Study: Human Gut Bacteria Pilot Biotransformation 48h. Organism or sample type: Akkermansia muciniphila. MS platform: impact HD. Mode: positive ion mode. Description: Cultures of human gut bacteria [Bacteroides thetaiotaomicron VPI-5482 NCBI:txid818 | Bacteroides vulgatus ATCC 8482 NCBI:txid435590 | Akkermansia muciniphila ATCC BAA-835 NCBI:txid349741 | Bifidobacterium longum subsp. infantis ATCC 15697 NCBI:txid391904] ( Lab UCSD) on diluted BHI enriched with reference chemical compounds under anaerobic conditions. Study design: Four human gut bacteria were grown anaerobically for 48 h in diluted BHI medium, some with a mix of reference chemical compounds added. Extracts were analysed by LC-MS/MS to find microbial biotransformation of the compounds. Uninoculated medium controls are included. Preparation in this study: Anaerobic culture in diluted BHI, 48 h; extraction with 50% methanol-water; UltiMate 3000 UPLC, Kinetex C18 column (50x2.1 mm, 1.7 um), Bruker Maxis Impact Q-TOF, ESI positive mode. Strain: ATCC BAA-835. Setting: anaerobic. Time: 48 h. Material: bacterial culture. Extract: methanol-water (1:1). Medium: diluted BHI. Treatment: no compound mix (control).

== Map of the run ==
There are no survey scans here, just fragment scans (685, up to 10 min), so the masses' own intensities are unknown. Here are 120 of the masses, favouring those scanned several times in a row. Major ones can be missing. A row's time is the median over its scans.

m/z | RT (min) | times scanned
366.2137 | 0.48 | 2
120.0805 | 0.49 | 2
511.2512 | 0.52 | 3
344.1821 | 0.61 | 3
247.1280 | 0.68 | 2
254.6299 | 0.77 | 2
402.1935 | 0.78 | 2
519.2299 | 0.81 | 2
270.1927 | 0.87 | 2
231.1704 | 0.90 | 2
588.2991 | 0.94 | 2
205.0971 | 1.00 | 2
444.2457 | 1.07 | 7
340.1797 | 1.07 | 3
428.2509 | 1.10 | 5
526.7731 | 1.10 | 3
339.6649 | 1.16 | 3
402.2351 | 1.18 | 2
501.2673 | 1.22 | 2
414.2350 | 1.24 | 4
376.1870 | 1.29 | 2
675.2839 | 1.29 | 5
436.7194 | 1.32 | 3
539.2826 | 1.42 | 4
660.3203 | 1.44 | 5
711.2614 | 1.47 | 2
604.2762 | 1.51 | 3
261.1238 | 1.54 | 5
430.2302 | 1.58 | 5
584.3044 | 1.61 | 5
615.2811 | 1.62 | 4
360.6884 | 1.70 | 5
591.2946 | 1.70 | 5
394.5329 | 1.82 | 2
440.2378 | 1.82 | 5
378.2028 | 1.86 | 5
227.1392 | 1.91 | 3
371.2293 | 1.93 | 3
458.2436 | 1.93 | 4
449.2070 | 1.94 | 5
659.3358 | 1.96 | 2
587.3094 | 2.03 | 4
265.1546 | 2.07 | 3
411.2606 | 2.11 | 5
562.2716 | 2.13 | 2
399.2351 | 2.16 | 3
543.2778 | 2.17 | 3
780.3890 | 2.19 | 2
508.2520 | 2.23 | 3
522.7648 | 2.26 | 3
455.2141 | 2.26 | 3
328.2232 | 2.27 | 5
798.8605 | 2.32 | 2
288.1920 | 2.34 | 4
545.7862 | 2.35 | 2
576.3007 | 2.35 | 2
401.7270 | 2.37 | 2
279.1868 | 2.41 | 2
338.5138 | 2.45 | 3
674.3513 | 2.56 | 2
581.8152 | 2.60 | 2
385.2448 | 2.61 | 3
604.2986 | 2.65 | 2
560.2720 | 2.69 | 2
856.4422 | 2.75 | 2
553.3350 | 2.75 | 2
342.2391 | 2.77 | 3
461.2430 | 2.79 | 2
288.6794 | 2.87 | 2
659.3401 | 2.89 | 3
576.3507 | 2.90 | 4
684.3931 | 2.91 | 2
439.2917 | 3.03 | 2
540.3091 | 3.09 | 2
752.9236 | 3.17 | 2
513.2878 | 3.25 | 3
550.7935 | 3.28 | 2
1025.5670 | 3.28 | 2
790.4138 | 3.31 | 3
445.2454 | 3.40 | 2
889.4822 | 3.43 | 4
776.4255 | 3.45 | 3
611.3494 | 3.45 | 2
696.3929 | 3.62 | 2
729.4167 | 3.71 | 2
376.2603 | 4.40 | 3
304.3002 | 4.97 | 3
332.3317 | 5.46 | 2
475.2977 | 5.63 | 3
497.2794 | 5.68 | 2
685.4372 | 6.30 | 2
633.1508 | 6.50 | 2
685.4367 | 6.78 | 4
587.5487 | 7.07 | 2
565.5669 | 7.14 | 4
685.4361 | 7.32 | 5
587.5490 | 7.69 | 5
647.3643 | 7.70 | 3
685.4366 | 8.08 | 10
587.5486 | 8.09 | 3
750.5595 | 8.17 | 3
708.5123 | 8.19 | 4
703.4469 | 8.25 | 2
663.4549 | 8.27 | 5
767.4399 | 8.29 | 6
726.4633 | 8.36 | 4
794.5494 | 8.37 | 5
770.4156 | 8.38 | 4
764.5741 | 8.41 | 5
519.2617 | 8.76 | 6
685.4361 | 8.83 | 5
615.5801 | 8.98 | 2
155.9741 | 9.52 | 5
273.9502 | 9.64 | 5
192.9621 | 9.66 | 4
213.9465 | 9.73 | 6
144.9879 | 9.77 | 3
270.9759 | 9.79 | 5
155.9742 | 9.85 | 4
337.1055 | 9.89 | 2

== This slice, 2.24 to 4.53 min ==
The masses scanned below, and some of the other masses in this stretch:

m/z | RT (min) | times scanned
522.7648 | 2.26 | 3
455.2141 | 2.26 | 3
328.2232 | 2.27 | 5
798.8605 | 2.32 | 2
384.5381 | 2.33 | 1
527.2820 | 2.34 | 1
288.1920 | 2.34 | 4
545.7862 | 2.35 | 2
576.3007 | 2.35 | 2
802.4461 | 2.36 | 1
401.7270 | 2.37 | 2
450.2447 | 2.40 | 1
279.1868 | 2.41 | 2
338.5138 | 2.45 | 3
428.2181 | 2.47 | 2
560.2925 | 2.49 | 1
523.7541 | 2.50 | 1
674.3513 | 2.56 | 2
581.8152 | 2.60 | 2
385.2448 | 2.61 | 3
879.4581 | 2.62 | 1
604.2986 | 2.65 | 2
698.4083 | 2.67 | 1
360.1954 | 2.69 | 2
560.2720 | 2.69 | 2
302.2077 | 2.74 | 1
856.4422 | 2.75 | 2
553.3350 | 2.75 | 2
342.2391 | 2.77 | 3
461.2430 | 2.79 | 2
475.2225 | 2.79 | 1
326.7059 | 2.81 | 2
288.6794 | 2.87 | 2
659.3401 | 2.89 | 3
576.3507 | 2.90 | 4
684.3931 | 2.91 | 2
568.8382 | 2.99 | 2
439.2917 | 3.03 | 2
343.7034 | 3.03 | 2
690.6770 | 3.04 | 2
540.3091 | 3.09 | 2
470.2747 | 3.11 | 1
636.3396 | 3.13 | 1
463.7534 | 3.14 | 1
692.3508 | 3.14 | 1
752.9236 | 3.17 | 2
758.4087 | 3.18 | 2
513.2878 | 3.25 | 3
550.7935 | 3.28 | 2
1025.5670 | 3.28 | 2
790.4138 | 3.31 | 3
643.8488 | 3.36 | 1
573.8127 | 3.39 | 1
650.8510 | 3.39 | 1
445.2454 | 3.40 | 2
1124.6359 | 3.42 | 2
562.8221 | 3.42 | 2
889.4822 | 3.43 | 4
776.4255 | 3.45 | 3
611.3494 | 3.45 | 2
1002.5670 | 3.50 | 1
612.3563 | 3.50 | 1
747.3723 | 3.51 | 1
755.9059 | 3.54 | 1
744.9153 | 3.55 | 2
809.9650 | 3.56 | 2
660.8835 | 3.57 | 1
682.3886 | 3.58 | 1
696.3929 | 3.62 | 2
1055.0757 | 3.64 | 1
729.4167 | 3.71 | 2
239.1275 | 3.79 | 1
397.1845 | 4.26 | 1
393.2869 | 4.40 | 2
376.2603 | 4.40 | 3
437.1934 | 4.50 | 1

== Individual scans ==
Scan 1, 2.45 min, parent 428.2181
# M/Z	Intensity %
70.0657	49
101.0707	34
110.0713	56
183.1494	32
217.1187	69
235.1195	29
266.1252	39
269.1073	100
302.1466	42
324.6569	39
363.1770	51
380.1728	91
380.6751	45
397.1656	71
Low-mass fragments fit 101.0707 C4H9N2O+, 70.0657 C4H8N+. Often a marker: 70.0657 (proline immonium); isomers are possible. Formula: undetermined. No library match.

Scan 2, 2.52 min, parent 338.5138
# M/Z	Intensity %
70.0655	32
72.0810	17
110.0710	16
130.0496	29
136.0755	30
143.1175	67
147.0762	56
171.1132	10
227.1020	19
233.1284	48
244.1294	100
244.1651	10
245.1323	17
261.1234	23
Low-mass fragments fit 130.0496 C5H8NO3+, 72.0810 C4H10N+, 70.0655 C4H8N+. Often a marker: 70.0655 (proline immonium); isomers are possible. Formula: undetermined. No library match.

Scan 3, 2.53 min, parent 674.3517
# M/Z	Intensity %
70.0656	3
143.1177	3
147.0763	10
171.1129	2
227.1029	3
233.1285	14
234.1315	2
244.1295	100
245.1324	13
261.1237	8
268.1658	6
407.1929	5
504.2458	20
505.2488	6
[M+H]+ of C32H47N7O9; a weak lead is CC(N)C(=O)NC(C(=O)N1CCCC1C(=O)NC(Cc1ccc(O)cc1)C(=O)N1CCCC1C(=O)NC(CCC(N)=O)C(=O)O)C(C)C or something close to it. Confidence 0.51.
Peak formulas, by exact mass:
  407.1929 C19H27N4O6+
  268.1658 C13H22N3O3+
  261.1237 C14H17N2O3+
  233.1285 C13H17N2O2+
  147.0763 C5H11N2O3+

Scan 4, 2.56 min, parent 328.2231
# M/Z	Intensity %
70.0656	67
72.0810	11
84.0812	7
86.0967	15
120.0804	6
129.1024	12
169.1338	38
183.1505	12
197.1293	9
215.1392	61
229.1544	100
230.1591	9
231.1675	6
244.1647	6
[M+H]+ of C16H29N3O4; a weak lead is Diprotin B, CC(C)CC(NC(=O)C1CCCN1C(=O)C(N)C(C)C)C(=O)O or something close to it. Confidence 0.52. Likely class: Carboxylic acids and derivatives.
Peak formulas, by exact mass:
  244.1647 C11H22N3O3+ loss of C5H8O
  229.1544 C11H21N2O3+ loss of C5H9NO
  215.1392 C10H19N2O3+
  197.1293 C10H17N2O2+
  183.1505 C10H19N2O+
  169.1338 C9H17N2O+
  120.0804 C8H10N+
  86.0967 C5H12N+
  84.0812 C5H10N+
  72.0810 C4H10N+
  70.0656 C4H8N+
Chance of each structure for C16H29N3O4 [M+H]+:
  Diprotin B, CC(C)CC(NC(=O)C1CCCN1C(=O)C(N)C(C)C)C(=O)O: 30%
  CCC(C)C(NC(=O)C1CCCN1C(=O)C(N)C(C)C)C(=O)O: 11%
  other: 59%

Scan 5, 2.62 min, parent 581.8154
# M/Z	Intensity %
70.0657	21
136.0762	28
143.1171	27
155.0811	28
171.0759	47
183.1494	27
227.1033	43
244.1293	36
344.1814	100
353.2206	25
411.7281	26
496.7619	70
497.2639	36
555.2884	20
Low-mass fragments fit 136.0762 C8H10NO+, 70.0657 C4H8N+. Often a marker: 136.0762 (tyrosine immonium), 70.0657 (proline immonium); isomers are possible. Formula: undetermined. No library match.

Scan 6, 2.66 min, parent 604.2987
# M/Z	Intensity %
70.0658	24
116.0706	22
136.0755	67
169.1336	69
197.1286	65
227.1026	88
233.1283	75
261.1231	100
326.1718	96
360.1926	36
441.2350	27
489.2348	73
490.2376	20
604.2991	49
Likely beta-casochemotide-1, CC(C)C(NC(=O)C1CCCN1C(=O)C(N)Cc1ccc(O)cc1)C(=O)NC(CCC(=O)O)C(=O)N1CCCC1C(=O)O or a close isomer (C29H41N5O9, [M+H]+). Confidence 0.73.
Peak formulas, by exact mass:
  604.2991 C29H42N5O9+ (precursor)
  489.2348 C24H33N4O7+
  326.1718 C15H24N3O5+
  261.1231 C14H17N2O3+
  233.1283 C13H17N2O2+
  227.1026 C10H15N2O4+
  197.1286 C10H17N2O2+
  169.1336 C9H17N2O+
  136.0755 C8H10NO+
  116.0706 C5H10NO2+
  70.0658 C4H8N+

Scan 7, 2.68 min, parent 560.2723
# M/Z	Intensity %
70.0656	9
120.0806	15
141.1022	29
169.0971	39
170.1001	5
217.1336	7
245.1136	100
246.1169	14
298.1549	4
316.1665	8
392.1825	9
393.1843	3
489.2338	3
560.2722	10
Likely CC(N)C(=O)N1CCCC1C(=O)NC(Cc1ccccc1)C(=O)N1CCCC1C(=O)NC(CCC(=O)O)C(=O)O or a close isomer (C27H37N5O8, [M+H]+). Confidence 0.78. Likely class: Polypeptides.
Peak formulas, by exact mass:
  560.2722 C27H38N5O8+ (precursor)
  316.1665 C17H22N3O3+
  298.1549 C17H20N3O2+
  245.1136 C10H17N2O5+
  217.1336 C13H17N2O+
  169.0971 C8H13N2O2+
  141.1022 C7H13N2O+
  120.0806 C8H10N+
  70.0656 C4H8N+

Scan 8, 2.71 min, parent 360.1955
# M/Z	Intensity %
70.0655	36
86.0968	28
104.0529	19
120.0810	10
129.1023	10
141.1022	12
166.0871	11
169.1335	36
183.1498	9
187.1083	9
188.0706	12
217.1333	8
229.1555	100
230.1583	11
[M+H]+ of C16H29N3O4S; a weak lead is Met-Pro-Ile, CCC(C)C(NC(=O)C1CCCN1C(=O)C(N)CCSC)C(=O)O or something close to it. Confidence 0.51.
Peak formulas, by exact mass:
  229.1555 C11H21N2O3+
  217.1333 C13H17N2O+
  188.0706 C11H10NO2+
  187.1083 C8H15N2O3+
  183.1498 C10H19N2O+
  169.1335 C9H17N2O+
  166.0871 C9H12NO2+
  141.1022 C7H13N2O+
  120.0810 C8H10N+
  104.0529 C4H10NS+
  86.0968 C5H12N+
  70.0655 C4H8N+
Chance of each structure for C16H29N3O4S [M+H]+:
  Met-Pro-Ile, CCC(C)C(NC(=O)C1CCCN1C(=O)C(N)CCSC)C(=O)O: 11%
  Met-Pro-Leu, CSCCC(N)C(=O)N1CCCC1C(=O)NC(CC(C)C)C(=O)O: 5%
  other: 84%

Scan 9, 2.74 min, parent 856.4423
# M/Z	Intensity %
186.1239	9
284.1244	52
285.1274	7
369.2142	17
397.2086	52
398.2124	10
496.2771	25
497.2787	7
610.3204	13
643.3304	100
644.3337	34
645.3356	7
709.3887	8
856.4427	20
Likely formula C37H61N9O14 ([M+H]+, ion C37H62N9O14+). Confidence 0.85.
Peak formulas, by exact mass:
  856.4427 C37H62N9O14+ (precursor)
  186.1239 C8H16N3O2+
Chance of each structure for C37H61N9O14 [M+H]+:
  CCC(C)C(NC(=O)C(CCC(=O)O)NC(=O)CNC(=O)C1CCCN1C(=O)C(NC(=O)C(N)CC(N)=O)C(C)C)C(=O)NC(C(=O)NC(CCC(=O)O)C(=O)O)C(C)C (in silico): 7%
  CC(C)CC(NC(=O)C(CCC(=O)O)NC(=O)CNC(=O)C1CCCN1C(=O)C(NC(=O)C(N)CC(N)=O)C(C)C)C(=O)NC(C(=O)NC(CCC(=O)O)C(=O)O)C(C)C (in silico): 4%
  other: 89%

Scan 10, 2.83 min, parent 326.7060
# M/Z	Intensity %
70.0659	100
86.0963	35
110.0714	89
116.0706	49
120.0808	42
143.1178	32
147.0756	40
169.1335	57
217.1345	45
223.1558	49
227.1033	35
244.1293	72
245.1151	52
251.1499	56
Low-mass fragments fit 120.0808 C8H10N+, 116.0706 C5H10NO2+, 86.0963 C5H12N+, 70.0659 C4H8N+. Often a marker: 120.0808 (phenylalanine immonium), 86.0963 (leucine or isoleucine immonium), 70.0659 (proline immonium); isomers are possible. Formula: undetermined. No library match.

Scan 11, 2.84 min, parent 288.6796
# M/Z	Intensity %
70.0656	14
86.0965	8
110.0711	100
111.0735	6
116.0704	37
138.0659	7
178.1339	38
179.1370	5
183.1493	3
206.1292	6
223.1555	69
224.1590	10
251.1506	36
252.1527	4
Low-mass fragments fit 86.0965 C5H12N+, 70.0656 C4H8N+. Formula: undetermined. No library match.

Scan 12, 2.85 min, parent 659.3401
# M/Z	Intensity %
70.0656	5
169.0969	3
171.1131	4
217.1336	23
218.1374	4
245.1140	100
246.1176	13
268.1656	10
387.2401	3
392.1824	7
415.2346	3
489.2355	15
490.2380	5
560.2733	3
Likely CC(NC(=O)C(N)C(C)C)C(=O)N1CCCC1C(=O)NC(Cc1ccccc1)C(=O)N1CCCC1C(=O)NC(CCC(=O)O)C(=O)O or a close isomer (C32H46N6O9, [M+H]+). Confidence 0.80. Likely class: Carboxylic acids and derivatives.
Peak formulas, by exact mass:
  268.1656 C13H22N3O3+
  217.1336 C13H17N2O+
  171.1131 C8H15N2O2+
  70.0656 C4H8N+

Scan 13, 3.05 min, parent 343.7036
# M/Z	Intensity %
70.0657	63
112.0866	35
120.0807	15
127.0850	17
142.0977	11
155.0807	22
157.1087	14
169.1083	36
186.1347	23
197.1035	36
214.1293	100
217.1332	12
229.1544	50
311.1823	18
Low-mass fragments fit 120.0807 C8H10N+, 70.0657 C4H8N+. Often a marker: 120.0807 (phenylalanine immonium), 70.0657 (proline immonium); isomers are possible. Formula: undetermined. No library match.

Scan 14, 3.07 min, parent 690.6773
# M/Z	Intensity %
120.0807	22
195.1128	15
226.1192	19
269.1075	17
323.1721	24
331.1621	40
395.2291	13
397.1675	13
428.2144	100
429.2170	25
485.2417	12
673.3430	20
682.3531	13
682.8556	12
Low-mass fragments fit 120.0807 C8H10N+. Often a marker: 120.0807 (phenylalanine immonium); isomers are possible. Formula: undetermined. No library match.

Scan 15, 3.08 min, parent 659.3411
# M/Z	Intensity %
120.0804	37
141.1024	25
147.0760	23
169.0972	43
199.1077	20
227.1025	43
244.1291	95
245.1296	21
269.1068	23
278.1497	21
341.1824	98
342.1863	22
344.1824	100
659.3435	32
Likely formula C32H46N6O9 ([M+H]+, ion C32H47N6O9+). Confidence 0.83.
Peak formulas, by exact mass:
  659.3435 C32H47N6O9+ (precursor)
  344.1824 C15H26N3O6+
  278.1497 C14H20N3O3+
  244.1291 C10H18N3O4+
  199.1077 C9H15N2O3+
  169.0972 C8H13N2O2+
  147.0760 C5H11N2O3+
  141.1024 C7H13N2O+
  120.0804 C8H10N+
Chance of each structure for C32H46N6O9 [M+H]+:
  CC(N)C(=O)N1CCCC1C(=O)NC(Cc1ccccc1)C(=O)N1CCCC1C(=O)NC(CCC(=O)O)C(=O)NC(C(=O)O)C(C)C (in silico): 13%
  other: 87%

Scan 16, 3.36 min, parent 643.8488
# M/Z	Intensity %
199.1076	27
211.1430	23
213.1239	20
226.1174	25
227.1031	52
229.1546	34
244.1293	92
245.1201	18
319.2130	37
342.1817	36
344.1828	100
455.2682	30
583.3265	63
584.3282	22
Formula: undetermined. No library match.

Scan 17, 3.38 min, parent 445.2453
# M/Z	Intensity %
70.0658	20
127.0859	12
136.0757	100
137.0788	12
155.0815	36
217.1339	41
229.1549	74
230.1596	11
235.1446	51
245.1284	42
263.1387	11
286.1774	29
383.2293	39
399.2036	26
Neutral losses: C2H6O to 399.2036. Low-mass fragments fit 70.0658 C4H8N+. Often a marker: 70.0658 (proline immonium); isomers are possible. Formula: undetermined. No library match.

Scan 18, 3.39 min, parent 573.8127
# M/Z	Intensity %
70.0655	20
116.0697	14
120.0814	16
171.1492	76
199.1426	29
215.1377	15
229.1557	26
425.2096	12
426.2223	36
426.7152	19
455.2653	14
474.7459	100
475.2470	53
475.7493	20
Low-mass fragments fit 120.0814 C8H10N+, 116.0697 C5H10NO2+, 70.0655 C4H8N+. Often a marker: 120.0814 (phenylalanine immonium), 70.0655 (proline immonium); isomers are possible. Formula: undetermined. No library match.

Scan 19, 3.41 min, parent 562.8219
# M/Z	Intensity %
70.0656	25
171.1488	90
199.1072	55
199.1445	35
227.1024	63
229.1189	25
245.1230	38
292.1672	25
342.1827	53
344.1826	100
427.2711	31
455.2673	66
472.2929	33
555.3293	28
Low-mass fragments fit 70.0656 C4H8N+. Often a marker: 70.0656 (proline immonium); isomers are possible. Formula: undetermined. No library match.

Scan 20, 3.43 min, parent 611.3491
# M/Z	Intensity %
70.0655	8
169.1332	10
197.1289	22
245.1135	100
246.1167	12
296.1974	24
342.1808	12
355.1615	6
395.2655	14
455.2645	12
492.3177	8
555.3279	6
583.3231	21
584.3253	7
Low-mass fragments fit 70.0655 C4H8N+. Formula: undetermined. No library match.

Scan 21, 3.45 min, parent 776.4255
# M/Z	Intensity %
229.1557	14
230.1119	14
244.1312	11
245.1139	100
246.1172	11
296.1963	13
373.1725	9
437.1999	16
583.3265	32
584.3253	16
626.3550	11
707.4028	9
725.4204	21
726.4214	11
Formula: undetermined. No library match.

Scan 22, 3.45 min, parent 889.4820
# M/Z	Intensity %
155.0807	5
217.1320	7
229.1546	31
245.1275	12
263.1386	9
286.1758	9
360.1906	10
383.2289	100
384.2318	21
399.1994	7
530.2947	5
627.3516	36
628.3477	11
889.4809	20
[M+H]+ of C46H64N8O10; a weak lead is CCC(C)C(NC(=O)C1CCCN1C(=O)CNC(=O)C1CCCN1C(=O)C(Cc1ccccc1)NC(=O)C1CCCN1C(=O)C(Cc1ccc(O)cc1)NC(=O)C(N)C(C)C)C(=O)O or something close to it. Confidence 0.51. Likely class: Carboxylic acids and derivatives.
Peak formulas, by exact mass:
  889.4809 C46H65N8O10+ (precursor)
  263.1386 C14H19N2O3+
  229.1546 C11H21N2O3+
  155.0807 C7H11N2O2+
Chance of each structure for C46H64N8O10 [M+H]+:
  CCC(C)C(NC(=O)C1CCCN1C(=O)CNC(=O)C1CCCN1C(=O)C(Cc1ccccc1)NC(=O)C1CCCN1C(=O)C(Cc1ccc(O)cc1)NC(=O)C(N)C(C)C)C(=O)O: 38%
  other: 62%

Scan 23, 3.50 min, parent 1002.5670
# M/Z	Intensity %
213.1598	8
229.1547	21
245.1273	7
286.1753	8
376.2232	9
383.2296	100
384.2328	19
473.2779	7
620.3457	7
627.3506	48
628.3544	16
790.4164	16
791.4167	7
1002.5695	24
Likely formula C52H75N9O11 ([M+H]+, ion C52H76N9O11+). Confidence 0.88.
Peak formulas, by exact mass:
  1002.5695 C52H76N9O11+ (precursor)
  229.1547 C11H21N2O3+
  213.1598 C11H21N2O2+

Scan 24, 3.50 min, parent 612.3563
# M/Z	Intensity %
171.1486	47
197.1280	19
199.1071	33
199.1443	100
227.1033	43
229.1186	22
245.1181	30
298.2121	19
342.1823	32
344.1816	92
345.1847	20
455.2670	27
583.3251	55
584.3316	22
Formula: undetermined. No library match.

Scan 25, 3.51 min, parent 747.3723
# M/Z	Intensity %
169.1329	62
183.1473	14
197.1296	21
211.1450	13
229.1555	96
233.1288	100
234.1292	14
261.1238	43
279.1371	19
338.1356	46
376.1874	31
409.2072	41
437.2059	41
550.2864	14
Likely formula C39H50N6O9 ([M+H]+, ion C39H51N6O9+). Confidence 0.89. Likely class: Polypeptides. A better scan would help confirm this.
Peak formulas, by exact mass:
  409.2072 C19H29N4O6+
  338.1356 C15H20N3O6+
  261.1238 C14H17N2O3+
  233.1288 C13H17N2O2+
  229.1555 C11H21N2O3+
  211.1450 C11H19N2O2+
  197.1296 C10H17N2O2+
  169.1329 C9H17N2O+

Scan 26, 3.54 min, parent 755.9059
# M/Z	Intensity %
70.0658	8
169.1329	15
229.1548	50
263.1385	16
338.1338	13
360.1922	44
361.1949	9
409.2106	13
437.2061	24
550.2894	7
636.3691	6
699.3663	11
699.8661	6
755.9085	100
Low-mass fragments fit 70.0658 C4H8N+. Often a marker: 70.0658 (proline immonium); isomers are possible. Formula: undetermined. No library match.

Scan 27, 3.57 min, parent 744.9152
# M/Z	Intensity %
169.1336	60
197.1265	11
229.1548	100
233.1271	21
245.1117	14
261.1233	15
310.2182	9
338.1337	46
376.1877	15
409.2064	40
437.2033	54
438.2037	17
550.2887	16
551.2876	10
Formula: undetermined. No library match.

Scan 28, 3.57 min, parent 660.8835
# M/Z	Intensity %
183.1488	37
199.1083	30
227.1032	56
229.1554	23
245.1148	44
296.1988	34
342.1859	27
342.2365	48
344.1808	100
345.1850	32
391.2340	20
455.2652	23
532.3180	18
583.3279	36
Formula: undetermined. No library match.

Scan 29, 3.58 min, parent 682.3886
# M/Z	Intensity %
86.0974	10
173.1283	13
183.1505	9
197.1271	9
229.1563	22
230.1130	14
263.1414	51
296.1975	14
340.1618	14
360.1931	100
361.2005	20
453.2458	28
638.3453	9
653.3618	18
Low-mass fragments fit 86.0974 C5H12N+. Formula: undetermined. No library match.

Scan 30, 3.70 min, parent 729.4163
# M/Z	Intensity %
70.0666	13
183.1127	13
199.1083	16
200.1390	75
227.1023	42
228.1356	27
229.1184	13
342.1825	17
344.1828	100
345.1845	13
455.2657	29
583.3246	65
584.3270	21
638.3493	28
Neutral losses: C3H9NO2 to 638.3493. Formula: undetermined. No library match.

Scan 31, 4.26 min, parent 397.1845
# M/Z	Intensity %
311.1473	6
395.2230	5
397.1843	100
Tentatively C=C(C)C(=O)OCCOCCOCCOCCOCCOC(=O)C(=C)C (C18H30O8, [M+Na]+). This ion alone may not settle the call. Confidence 0.52.

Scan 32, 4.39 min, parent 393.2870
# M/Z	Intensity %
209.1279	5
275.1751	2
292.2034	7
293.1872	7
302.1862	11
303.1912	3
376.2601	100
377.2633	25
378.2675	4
Tentatively CC(C)(C)C(=O)Nc1cc(NC(=O)C(C)(C)C)cc(NC(=O)C(C)(C)C)c1 (C21H33N3O3, [M+NH4]+). Confidence 0.67. Likely class: Benzene and substituted derivatives.
Peak formulas, by exact mass:
  376.2601 C21H34N3O3+ loss of NH3
  302.1862 C19H26O3+•
  293.1872 C16H25N2O3+
  209.1279 C11H17N2O2+
Chance of each structure for C21H33N3O3 [M+NH4]+:
  CC(C)(C)C(=O)Nc1cc(NC(=O)C(C)(C)C)cc(NC(=O)C(C)(C)C)c1: 67%
  N-[3,5-bis(2-methylbutanoylamino)phenyl]-2-methylbutanamide, CCC(C)C(=O)Nc1cc(NC(=O)C(C)CC)cc(NC(=O)C(C)CC)c1: 5%
  other: 28%

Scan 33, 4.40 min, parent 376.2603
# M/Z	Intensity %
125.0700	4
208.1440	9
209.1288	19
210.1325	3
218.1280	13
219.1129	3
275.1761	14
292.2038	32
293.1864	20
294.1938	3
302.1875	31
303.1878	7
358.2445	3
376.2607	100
Comes out with scan 32, and the two masses fit one molecule, C21H33N3O3, as [M+NH4]+ there and [M+H]+ here. So this ion is probably C21H34N3O3+.
Peak formulas, by exact mass:
  376.2607 C21H34N3O3+ (precursor)
  293.1864 C16H25N2O3+ loss of C5H9N
  275.1761 C16H23N2O2+
  219.1129 C12H15N2O2+
  218.1280 C12H16N3O+
  209.1288 C11H17N2O2+
  208.1440 C11H18N3O+
  125.0700 C6H9N2O+

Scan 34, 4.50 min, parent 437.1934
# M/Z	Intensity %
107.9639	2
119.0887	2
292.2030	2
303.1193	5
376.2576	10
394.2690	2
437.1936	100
Ion formula probably C24H30NaO6+. A better scan would help confirm this.

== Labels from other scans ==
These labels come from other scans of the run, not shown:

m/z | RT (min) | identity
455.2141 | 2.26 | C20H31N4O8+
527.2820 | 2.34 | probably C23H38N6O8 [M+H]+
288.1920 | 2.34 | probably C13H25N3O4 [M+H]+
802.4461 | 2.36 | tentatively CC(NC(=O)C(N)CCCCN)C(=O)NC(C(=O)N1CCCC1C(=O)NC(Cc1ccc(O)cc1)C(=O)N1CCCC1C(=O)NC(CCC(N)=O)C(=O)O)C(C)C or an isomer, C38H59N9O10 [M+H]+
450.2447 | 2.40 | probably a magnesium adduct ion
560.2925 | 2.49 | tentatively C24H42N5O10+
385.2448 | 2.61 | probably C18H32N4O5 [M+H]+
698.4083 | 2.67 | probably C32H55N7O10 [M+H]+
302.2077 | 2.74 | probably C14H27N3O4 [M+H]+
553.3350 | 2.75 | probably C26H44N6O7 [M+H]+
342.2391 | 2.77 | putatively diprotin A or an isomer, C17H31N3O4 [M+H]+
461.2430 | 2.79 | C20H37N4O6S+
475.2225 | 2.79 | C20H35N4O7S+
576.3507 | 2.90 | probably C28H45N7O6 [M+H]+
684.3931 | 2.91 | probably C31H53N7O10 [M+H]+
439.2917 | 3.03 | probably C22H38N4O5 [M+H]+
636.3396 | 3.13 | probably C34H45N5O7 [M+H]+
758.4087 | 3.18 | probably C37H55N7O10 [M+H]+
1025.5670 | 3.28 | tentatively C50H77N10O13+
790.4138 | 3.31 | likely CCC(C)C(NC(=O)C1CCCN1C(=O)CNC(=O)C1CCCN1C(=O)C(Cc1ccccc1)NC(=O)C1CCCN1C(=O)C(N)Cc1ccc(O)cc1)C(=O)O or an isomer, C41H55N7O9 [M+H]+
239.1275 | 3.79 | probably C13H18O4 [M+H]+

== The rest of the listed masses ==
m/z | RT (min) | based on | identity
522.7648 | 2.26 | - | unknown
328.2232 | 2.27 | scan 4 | tentatively Diprotin B or an isomer, C16H29N3O4 [M+H]+
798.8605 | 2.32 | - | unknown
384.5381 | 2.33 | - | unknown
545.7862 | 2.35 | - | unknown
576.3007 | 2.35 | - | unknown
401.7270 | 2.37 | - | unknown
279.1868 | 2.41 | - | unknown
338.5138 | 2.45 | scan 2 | unknown
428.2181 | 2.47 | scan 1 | unknown
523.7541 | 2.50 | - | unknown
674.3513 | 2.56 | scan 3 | tentatively CC(N)C(=O)NC(C(=O)N1CCCC1C(=O)NC(Cc1ccc(O)cc1)C(=O)N1CCCC1C(=O)NC(CCC(N)=O)C(=O)O)C(C)C or an isomer, C32H47N7O9 [M+H]+
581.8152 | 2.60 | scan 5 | unknown
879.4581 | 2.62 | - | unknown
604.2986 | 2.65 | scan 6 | likely beta-casochemotide-1 or an isomer, C29H41N5O9 [M+H]+
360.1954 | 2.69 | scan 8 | tentatively Met-Pro-Ile or an isomer, C16H29N3O4S [M+H]+
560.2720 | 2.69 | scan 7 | likely CC(N)C(=O)N1CCCC1C(=O)NC(Cc1ccccc1)C(=O)N1CCCC1C(=O)NC(CCC(=O)O)C(=O)O or an isomer, C27H37N5O8 [M+H]+
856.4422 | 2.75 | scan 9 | probably C37H61N9O14 [M+H]+
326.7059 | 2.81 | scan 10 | unknown
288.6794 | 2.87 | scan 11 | unknown
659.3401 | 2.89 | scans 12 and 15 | likely CC(NC(=O)C(N)C(C)C)C(=O)N1CCCC1C(=O)NC(Cc1ccccc1)C(=O)N1CCCC1C(=O)NC(CCC(=O)O)C(=O)O or an isomer, C32H46N6O9 [M+H]+
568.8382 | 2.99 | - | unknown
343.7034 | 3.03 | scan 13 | unknown
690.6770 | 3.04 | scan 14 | unknown
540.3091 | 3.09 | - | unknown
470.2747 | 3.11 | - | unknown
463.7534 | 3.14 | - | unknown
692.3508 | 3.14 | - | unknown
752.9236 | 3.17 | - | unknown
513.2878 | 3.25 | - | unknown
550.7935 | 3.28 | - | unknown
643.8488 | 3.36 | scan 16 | unknown
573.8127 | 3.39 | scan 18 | unknown
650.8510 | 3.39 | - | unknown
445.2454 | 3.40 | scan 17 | unknown
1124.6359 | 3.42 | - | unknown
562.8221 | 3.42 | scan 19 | unknown
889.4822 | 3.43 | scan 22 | tentatively CCC(C)C(NC(=O)C1CCCN1C(=O)CNC(=O)C1CCCN1C(=O)C(Cc1ccccc1)NC(=O)C1CCCN1C(=O)C(Cc1ccc(O)cc1)NC(=O)C(N)C(C)C)C(=O)O or an isomer, C46H64N8O10 [M+H]+
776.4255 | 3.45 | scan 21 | unknown
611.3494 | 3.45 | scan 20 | unknown
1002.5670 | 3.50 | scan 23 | probably C52H75N9O11 [M+H]+
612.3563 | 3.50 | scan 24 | unknown
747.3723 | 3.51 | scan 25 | probably C39H50N6O9 [M+H]+
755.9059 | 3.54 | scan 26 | unknown
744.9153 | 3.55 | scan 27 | unknown
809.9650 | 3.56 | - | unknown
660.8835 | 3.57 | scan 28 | unknown
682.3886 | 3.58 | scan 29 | unknown
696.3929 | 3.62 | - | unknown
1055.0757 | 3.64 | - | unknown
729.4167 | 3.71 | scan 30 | unknown
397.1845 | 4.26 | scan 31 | tentatively C=C(C)C(=O)OCCOCCOCCOCCOCCOC(=O)C(=C)C, C18H30O8 [M+Na]+, usually a lab contaminant
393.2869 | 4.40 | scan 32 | tentatively CC(C)(C)C(=O)Nc1cc(NC(=O)C(C)(C)C)cc(NC(=O)C(C)(C)C)c1, C21H33N3O3 [M+NH4]+, usually a lab contaminant
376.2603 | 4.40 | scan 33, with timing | probably [M+H]+ of the molecule that gives 393.2869 (C21H33N3O3), usually a lab contaminant
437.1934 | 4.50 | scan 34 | tentatively C24H30NaO6+

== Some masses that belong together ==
- At 4.40 min, 2 masses probably come from one molecule, tentatively CC(C)(C)C(=O)Nc1cc(NC(=O)C(C)(C)C)cc(NC(=O)C(C)(C)C)c1 (C21H33N3O3), usually a lab contaminant: 393.2869 [M+NH4]+ and 376.2603 [M+H]+.